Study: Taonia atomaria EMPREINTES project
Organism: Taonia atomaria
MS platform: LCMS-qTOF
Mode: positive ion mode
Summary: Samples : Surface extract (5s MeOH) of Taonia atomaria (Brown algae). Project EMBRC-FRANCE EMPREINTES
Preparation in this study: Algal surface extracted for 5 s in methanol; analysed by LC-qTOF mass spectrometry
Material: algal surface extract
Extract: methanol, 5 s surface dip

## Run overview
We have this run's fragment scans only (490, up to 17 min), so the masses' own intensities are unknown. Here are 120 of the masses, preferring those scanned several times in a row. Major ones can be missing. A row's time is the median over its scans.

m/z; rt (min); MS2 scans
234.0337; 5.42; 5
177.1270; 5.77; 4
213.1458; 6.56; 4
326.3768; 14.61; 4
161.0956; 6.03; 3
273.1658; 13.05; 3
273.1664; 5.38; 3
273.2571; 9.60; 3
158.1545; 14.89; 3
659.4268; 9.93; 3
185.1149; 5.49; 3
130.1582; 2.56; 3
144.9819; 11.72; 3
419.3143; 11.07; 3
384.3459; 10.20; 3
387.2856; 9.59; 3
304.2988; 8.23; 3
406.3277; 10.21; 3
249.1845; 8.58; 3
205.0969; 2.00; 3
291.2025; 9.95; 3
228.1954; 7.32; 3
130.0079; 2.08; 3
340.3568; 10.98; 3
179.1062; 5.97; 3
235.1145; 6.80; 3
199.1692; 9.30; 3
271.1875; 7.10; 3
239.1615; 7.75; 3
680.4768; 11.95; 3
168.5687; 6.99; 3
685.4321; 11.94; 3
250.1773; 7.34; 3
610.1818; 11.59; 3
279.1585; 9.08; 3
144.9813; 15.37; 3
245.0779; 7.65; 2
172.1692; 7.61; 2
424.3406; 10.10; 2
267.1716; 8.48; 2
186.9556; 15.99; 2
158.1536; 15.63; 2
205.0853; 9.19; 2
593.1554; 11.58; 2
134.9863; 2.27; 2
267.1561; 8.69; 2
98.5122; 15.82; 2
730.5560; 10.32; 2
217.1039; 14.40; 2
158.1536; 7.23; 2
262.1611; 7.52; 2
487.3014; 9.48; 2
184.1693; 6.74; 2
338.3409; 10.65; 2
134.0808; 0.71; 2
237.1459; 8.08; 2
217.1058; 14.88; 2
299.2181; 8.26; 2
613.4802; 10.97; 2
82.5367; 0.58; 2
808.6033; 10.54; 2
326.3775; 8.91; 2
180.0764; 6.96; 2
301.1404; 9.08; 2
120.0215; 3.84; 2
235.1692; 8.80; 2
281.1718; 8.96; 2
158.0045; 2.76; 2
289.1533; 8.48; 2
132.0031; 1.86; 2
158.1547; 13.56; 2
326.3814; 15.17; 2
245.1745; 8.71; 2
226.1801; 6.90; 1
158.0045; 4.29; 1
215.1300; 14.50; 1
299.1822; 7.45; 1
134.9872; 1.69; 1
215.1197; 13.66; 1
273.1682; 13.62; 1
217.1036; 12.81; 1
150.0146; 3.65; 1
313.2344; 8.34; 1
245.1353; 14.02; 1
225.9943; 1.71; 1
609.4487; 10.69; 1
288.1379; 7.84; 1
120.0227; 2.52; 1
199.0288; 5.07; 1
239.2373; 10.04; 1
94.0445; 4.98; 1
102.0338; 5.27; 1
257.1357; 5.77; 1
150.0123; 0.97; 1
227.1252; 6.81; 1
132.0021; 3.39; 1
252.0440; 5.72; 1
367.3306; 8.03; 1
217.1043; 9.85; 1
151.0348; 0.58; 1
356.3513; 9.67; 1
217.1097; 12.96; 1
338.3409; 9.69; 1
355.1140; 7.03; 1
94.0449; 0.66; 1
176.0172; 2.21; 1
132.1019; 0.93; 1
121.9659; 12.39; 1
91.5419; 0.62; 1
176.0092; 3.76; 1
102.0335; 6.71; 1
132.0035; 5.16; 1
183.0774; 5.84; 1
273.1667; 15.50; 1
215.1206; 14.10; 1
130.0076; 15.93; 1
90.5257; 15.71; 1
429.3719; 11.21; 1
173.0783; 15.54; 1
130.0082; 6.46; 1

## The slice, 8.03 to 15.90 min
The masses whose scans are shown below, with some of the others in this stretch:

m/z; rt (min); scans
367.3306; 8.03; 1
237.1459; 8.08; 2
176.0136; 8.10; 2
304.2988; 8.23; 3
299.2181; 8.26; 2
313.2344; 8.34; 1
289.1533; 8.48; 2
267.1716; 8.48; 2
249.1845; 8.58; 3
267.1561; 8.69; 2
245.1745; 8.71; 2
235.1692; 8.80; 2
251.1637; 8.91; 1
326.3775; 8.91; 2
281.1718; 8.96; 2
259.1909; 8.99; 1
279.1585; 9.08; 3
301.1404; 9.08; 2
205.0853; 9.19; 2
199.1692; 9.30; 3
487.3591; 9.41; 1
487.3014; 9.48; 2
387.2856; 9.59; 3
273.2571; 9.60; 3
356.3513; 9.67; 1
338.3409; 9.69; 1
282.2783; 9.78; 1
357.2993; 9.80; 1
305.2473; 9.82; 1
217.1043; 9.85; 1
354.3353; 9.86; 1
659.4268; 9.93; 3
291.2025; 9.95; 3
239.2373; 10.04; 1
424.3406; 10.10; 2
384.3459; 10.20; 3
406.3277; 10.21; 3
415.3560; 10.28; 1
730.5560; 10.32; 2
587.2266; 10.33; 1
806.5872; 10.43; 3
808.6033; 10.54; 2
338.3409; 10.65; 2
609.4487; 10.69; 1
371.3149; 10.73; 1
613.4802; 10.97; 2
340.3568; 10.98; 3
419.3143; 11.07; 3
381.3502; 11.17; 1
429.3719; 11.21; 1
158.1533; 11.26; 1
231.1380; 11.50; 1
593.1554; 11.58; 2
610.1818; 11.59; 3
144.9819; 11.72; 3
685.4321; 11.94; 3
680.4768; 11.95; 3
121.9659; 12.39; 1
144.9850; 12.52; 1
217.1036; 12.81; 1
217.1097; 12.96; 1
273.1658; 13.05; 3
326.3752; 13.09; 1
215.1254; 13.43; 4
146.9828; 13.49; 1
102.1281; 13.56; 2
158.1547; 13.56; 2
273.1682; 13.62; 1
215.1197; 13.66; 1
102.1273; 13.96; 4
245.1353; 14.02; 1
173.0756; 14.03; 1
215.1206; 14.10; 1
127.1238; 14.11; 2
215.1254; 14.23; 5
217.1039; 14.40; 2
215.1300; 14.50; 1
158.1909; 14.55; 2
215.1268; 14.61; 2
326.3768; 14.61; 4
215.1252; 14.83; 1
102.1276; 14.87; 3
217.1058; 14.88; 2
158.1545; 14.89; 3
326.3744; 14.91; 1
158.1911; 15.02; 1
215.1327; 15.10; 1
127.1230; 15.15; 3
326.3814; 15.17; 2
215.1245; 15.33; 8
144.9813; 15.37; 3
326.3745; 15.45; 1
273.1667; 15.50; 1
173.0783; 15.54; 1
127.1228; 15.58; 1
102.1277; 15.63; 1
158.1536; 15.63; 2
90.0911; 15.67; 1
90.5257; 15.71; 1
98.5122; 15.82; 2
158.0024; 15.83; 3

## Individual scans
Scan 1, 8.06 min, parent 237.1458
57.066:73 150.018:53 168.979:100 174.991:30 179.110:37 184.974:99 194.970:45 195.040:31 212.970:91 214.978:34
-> Best ion formula, uncertain: C12H22NaO3+. This spectrum alone may not be enough to confirm it. Some main peaks are unassigned, so the spectrum may be mixed.

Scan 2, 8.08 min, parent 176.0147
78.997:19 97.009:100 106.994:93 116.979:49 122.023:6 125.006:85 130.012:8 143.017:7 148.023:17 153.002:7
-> Reads as calcium adduct ion (CaC8H8O2+).

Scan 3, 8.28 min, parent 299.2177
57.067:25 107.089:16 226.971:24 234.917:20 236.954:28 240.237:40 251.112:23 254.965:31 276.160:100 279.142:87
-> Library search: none. No confident formula.

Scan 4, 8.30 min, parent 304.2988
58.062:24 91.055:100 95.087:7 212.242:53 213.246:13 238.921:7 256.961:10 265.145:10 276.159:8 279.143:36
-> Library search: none. No confident formula. Low-mass fragments fit 91.055 C7H7+. Possible markers: 91.055 (benzyl or tropylium).

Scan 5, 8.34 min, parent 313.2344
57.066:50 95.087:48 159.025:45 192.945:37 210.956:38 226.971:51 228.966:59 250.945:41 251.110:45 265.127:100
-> Best ion formula, uncertain: C18H33O4+. This spectrum alone may not be enough to confirm it.

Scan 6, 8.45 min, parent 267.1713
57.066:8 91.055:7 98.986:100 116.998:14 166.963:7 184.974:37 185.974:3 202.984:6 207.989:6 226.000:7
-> Best ion formula, uncertain: C19H23O+. This spectrum alone may not be enough to confirm it. Some main peaks are unassigned, so the spectrum may be mixed.

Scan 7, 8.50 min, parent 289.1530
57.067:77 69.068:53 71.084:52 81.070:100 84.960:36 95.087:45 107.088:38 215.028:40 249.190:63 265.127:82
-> The ion is C12H27NaO4P+. This ion alone may not settle the call. Some main peaks are unassigned, so the spectrum may be mixed.

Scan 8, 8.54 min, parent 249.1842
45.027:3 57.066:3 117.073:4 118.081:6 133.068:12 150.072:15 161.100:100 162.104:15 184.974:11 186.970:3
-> Best ion formula, uncertain: C16H25O2+. A better scan would help confirm this. Some main peaks are unassigned, so the spectrum may be mixed.

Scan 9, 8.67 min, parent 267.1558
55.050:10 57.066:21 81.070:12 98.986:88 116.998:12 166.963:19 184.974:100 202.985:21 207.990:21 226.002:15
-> The ion is C13H24NaO4+. This ion alone may not settle the call. Some main peaks are unassigned, so the spectrum may be mixed.

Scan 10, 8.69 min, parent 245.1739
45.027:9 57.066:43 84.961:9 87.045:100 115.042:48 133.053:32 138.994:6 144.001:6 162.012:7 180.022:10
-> C13H25O4+; most likely C13H24O4 as [M+H]+. No structure assigned. Some main peaks are unassigned, so the spectrum may be mixed.

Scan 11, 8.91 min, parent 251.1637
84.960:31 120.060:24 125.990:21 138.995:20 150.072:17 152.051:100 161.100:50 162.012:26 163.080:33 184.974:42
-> Best ion formula, uncertain: C15H23O3+. This spectrum alone may not be enough to confirm it. Some main peaks are unassigned, so the spectrum may be mixed.

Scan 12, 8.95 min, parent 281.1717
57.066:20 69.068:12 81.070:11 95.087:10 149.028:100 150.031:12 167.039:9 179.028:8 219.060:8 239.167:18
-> Best ion formula, uncertain: C14H26NaO4+. This ion alone may not settle the call. Some main peaks are unassigned, so the spectrum may be mixed.

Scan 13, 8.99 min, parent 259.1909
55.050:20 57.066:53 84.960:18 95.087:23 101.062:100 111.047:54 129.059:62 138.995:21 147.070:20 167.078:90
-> Best ion formula, uncertain: C14H27O4+. A better scan would help confirm this. Some main peaks are unassigned, so the spectrum may be mixed.

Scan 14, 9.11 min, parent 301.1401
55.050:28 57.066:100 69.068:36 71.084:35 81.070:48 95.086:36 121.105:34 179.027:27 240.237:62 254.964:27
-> Best ion formula, uncertain: C16H22NaO4+. A better scan would help confirm this. Some main peaks are unassigned, so the spectrum may be mixed.

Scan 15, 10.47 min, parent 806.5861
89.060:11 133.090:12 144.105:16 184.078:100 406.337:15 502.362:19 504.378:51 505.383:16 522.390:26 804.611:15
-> The ion is C50H80NO7+. A better scan would help confirm this.

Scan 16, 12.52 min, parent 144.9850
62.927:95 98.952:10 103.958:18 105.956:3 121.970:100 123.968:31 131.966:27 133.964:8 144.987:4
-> Reads as inorganic or metal-containing ion.

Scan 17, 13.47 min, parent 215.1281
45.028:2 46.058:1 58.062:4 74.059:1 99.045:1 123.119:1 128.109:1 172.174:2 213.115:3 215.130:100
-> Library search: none. No confident formula. Low-mass fragments fit 99.045 C5H7O2+.

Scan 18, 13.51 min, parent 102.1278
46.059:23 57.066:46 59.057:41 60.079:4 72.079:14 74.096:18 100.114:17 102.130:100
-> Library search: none. No confident formula. Precursor loses C2H4 to 74.096. Low-mass fragments fit 74.096 C4H12N+.

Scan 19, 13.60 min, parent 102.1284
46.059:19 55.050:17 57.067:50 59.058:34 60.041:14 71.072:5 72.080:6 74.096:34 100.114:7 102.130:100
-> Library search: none. No confident formula. Low-mass fragments fit 74.096 C4H12N+, 72.080 C4H10N+.

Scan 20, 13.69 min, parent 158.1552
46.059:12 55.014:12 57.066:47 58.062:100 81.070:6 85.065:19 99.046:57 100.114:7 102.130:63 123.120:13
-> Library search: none. No confident formula. Precursor loses H2O + NH3 to 123.120.

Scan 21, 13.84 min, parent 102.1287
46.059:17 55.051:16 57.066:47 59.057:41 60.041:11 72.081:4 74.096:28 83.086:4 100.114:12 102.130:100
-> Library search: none. No confident formula. Low-mass fragments fit 74.096 C4H12N+, 72.081 C4H10N+.

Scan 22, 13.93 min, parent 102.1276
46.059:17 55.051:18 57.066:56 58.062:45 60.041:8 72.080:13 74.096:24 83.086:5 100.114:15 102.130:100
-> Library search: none. No confident formula. Low-mass fragments fit 74.096 C4H12N+, 72.080 C4H10N+.

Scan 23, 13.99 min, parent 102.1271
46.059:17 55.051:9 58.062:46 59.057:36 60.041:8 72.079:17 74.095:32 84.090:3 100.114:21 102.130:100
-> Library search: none. No confident formula. Precursor loses C2H4 to 74.095. Low-mass fragments fit 74.095 C4H12N+.

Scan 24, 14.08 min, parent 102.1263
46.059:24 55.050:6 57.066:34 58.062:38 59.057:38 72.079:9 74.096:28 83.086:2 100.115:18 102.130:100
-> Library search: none. No confident formula. Precursor loses C2H4 to 74.096. Low-mass fragments fit 74.096 C4H12N+.

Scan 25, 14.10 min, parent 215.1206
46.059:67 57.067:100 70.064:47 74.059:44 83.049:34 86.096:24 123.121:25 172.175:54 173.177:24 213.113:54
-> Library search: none. No confident formula. Low-mass fragments fit 86.096 C5H12N+, 74.059 C3H8NO+. Possible markers: 86.096 (leucine or isoleucine immonium).

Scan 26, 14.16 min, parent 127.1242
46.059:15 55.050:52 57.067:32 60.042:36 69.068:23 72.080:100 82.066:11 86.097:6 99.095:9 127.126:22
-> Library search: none. No confident formula. Low-mass fragments fit 86.097 C5H12N+, 82.066 C5H8N+.

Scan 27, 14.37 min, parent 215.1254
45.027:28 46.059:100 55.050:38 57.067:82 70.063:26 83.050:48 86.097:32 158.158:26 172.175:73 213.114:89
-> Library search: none. No confident formula. Low-mass fragments fit 86.097 C5H12N+. Possible markers: 86.097 (leucine or isoleucine immonium).

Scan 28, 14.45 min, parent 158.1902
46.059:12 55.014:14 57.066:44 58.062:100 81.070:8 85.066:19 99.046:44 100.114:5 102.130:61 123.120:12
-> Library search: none. No confident formula.

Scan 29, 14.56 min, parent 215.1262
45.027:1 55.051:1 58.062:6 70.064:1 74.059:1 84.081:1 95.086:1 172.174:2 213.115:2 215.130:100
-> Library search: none. No confident formula. Low-mass fragments fit 84.081 C5H10N+, 70.064 C4H8N+. Possible markers: 70.064 (proline immonium).

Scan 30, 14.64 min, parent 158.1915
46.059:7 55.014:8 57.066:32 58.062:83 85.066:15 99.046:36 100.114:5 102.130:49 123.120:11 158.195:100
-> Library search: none. No confident formula. Precursor loses C4H8 to 102.130.

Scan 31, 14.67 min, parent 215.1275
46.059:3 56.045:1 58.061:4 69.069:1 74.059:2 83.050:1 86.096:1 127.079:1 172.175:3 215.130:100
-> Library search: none. No confident formula. Low-mass fragments fit 86.096 C5H12N+, 83.050 C5H7O+, 69.069 C5H9+. Possible markers: 86.096 (leucine or isoleucine immonium).

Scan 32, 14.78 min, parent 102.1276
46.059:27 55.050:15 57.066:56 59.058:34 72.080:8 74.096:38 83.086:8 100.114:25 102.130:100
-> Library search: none. No confident formula. Low-mass fragments fit 74.096 C4H12N+, 72.080 C4H10N+.

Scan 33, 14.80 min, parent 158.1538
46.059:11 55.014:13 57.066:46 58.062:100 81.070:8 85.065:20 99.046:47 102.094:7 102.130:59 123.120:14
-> Best ion formula, uncertain: C9H20NO+. A better scan would help confirm this. Some main peaks are unassigned, so the spectrum may be mixed.

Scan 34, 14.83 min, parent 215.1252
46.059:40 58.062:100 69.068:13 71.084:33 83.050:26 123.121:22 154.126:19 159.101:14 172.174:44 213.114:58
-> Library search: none. No confident formula. Precursor loses C6H10O4 to 69.068.

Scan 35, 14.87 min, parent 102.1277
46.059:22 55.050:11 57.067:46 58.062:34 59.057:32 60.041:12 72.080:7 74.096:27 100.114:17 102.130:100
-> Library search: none. No confident formula. Precursor loses C2H4 to 74.096. Low-mass fragments fit 74.096 C4H12N+, 72.080 C4H10N+.

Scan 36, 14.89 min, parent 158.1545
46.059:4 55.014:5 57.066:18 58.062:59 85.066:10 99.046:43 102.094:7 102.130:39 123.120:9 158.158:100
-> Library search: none. No confident formula. Precursor loses C4H8 to 102.094. Low-mass fragments fit 85.066 C5H9O+.

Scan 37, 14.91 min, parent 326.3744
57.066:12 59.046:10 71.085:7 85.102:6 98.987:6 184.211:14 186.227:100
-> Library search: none. No confident formula. Low-mass fragments fit 85.102 C6H13+, 71.085 C5H11+.

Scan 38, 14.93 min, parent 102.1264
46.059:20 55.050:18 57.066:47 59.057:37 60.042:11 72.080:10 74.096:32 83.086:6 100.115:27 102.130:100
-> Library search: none. No confident formula. Precursor loses C2H4 to 74.096. Low-mass fragments fit 74.096 C4H12N+, 72.080 C4H10N+.

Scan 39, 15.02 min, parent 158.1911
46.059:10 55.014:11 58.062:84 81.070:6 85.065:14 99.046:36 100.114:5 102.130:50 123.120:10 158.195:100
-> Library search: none. No confident formula. Precursor loses C4H8 to 102.130.

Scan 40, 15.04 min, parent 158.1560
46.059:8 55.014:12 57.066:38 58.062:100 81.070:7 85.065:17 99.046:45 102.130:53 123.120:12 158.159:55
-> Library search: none. No confident formula. Precursor loses H2O + NH3 to 123.120. Low-mass fragments fit 85.065 C5H9O+.

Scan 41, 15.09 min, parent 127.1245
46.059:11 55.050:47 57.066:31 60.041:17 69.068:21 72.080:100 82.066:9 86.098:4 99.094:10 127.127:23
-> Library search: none. No confident formula. Low-mass fragments fit 82.066 C5H8N+.

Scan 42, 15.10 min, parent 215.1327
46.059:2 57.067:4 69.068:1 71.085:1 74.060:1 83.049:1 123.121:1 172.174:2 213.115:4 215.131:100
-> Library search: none. No confident formula. Low-mass fragments fit 71.085 C5H11+.

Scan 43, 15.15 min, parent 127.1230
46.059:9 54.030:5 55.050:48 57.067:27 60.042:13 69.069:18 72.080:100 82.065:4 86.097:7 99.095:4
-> C7H15N2+; most likely C7H14N2 as [M+H]+. No structure assigned. A better scan would help confirm this.
Assigned peaks: 86.097 = C5H12N+ loss of C2H3N; 82.065 = C5H8N+ loss of C2H7N; 72.080 = C4H10N+ loss of C3H5N; 69.069 = C5H9+ loss of C2H6N2

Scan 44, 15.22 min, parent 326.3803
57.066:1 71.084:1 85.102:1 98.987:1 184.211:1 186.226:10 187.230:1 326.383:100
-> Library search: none. No confident formula. Low-mass fragments fit 85.102 C6H13+, 71.084 C5H11+.

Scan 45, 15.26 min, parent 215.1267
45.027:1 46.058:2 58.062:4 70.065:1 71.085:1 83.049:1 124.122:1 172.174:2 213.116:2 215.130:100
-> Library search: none. No confident formula. Low-mass fragments fit 71.085 C5H11+, 70.065 C4H8N+. Possible markers: 70.065 (proline immonium).

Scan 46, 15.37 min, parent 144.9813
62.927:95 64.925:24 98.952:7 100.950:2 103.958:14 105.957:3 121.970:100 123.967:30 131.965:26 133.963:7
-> Reads as inorganic or metal-containing ion.

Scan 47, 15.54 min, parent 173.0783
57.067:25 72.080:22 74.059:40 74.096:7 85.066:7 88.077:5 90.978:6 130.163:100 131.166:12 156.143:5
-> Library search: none. No confident formula.

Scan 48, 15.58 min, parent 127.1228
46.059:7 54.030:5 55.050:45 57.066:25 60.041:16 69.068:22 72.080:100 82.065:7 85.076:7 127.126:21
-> Best ion formula, uncertain: C7H15N2+. A better scan would help confirm this.

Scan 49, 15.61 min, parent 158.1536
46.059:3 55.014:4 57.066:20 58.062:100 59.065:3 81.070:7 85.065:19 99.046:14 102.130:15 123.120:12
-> The ion is C9H20NO+. Some main peaks are unassigned, so the spectrum may be mixed.

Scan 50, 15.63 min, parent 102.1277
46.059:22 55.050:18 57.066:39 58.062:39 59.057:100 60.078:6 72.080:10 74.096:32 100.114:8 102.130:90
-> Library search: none. No confident formula. Precursor loses C2H4 to 74.096. Low-mass fragments fit 74.096 C4H12N+, 72.080 C4H10N+.

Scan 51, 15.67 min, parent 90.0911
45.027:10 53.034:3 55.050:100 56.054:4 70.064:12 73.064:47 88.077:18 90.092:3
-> The ion is C4H12NO+.

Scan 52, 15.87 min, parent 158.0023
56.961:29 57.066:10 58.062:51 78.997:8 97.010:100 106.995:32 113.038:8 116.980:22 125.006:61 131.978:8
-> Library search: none. No confident formula.

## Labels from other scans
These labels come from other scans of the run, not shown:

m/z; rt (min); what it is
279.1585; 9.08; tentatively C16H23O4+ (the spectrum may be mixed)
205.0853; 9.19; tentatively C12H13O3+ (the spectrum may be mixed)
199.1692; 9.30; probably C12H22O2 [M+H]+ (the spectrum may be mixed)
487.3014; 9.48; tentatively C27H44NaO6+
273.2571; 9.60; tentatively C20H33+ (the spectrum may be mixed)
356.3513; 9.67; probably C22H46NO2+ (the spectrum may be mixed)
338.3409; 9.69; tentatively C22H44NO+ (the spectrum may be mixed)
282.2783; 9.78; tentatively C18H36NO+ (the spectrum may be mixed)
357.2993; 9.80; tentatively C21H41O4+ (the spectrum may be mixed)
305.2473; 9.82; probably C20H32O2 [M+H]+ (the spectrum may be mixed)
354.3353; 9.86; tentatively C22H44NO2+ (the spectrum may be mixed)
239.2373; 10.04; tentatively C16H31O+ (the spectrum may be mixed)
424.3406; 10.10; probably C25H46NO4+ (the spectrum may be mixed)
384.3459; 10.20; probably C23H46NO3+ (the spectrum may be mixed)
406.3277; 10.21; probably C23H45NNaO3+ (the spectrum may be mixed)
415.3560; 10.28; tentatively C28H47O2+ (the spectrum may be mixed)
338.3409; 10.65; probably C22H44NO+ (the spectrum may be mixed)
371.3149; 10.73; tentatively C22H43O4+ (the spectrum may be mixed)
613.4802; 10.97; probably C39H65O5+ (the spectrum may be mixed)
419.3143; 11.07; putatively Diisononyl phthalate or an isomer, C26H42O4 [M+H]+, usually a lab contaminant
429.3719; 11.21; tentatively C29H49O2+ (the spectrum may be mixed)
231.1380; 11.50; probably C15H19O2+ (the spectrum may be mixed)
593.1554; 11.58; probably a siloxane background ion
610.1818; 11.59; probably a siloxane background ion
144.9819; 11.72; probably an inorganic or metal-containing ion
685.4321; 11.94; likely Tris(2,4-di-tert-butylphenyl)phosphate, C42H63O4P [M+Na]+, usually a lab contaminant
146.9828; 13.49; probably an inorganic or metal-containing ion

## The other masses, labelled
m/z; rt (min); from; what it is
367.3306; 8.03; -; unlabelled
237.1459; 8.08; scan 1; tentatively C12H22NaO3+ (the spectrum may be mixed)
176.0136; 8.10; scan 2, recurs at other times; probably a calcium adduct ion (perhaps background, or a peak's tail)
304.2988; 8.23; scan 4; unlabelled
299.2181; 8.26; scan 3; unlabelled
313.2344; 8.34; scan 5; tentatively C18H33O4+
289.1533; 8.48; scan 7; probably C12H27NaO4P+ (the spectrum may be mixed)
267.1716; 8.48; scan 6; tentatively C19H23O+ (the spectrum may be mixed)
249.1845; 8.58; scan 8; tentatively C16H25O2+ (the spectrum may be mixed)
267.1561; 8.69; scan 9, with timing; probably [M+Na]+ of the molecule that gives 245.1745 (C13H24O4)
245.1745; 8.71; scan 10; probably C13H24O4 [M+H]+ (the spectrum may be mixed)
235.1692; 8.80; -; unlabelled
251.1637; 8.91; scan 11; tentatively C15H23O3+ (the spectrum may be mixed)
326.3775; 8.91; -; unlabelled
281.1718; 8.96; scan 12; tentatively C14H26NaO4+ (the spectrum may be mixed)
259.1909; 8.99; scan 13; tentatively C14H27O4+ (the spectrum may be mixed)
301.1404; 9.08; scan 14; tentatively C16H22NaO4+ (the spectrum may be mixed)
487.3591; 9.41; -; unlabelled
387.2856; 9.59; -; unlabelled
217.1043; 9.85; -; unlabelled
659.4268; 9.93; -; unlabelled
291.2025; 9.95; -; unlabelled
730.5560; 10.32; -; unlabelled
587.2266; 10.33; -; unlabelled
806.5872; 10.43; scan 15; probably C50H80NO7+
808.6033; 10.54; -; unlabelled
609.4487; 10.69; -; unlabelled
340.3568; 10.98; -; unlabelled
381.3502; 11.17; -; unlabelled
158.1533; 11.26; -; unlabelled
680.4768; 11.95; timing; probably [M+NH4]+ of the molecule that gives 685.4321 (likely Tris(2,4-di-tert-butylphenyl)phosphate), usually a lab contaminant
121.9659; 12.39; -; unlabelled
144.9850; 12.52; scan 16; probably an inorganic or metal-containing ion
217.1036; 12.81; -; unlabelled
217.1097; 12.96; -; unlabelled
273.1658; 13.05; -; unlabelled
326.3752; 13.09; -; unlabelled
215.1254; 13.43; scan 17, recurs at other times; unlabelled (perhaps background, or a peak's tail)
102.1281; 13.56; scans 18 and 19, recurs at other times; unlabelled (perhaps background, or a peak's tail)
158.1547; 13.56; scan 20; unlabelled
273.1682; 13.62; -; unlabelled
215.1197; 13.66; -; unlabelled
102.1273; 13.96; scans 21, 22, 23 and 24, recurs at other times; unlabelled (perhaps background, or a peak's tail)
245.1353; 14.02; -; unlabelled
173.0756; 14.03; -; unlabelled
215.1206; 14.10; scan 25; unlabelled
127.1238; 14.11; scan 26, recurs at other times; unlabelled (perhaps background, or a peak's tail)
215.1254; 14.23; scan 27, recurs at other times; unlabelled (perhaps background, or a peak's tail)
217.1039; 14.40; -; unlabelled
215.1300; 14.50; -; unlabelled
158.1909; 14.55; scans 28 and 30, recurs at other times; unlabelled (perhaps background, or a peak's tail)
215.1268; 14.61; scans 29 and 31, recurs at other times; unlabelled (perhaps background, or a peak's tail)
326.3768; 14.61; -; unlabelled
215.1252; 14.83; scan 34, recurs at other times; unlabelled (perhaps background, or a peak's tail)
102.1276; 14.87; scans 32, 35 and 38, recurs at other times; unlabelled (perhaps background, or a peak's tail)
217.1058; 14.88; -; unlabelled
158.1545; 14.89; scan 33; tentatively C9H20NO+ (the spectrum may be mixed)
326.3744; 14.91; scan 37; unlabelled
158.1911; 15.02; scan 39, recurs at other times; unlabelled (perhaps background, or a peak's tail)
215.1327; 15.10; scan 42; unlabelled
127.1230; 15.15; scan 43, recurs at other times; probably C7H14N2 [M+H]+ (perhaps background, or a peak's tail)
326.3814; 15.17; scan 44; unlabelled
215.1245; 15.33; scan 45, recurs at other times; unlabelled (perhaps background, or a peak's tail)
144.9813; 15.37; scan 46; probably an inorganic or metal-containing ion
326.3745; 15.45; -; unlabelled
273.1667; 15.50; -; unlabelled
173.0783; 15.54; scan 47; unlabelled
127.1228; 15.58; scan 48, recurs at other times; tentatively C7H15N2+ (perhaps background, or a peak's tail)
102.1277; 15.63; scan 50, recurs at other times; unlabelled (perhaps background, or a peak's tail)
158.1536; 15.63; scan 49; probably C9H20NO+ (the spectrum may be mixed)
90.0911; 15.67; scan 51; probably C4H12NO+
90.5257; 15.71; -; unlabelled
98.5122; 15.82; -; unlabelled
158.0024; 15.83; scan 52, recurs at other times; unlabelled (perhaps background, or a peak's tail)

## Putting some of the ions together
- At 8.71 min, 2 masses probably come from one molecule, C13H24O4: 245.1745 [M+H]+ and 267.1561 [M+Na]+.
- At 11.94 min, 2 masses probably come from one molecule, likely Tris(2,4-di-tert-butylphenyl)phosphate (C42H63O4P), usually a lab contaminant: 685.4321 [M+Na]+ and 680.4768 [M+NH4]+.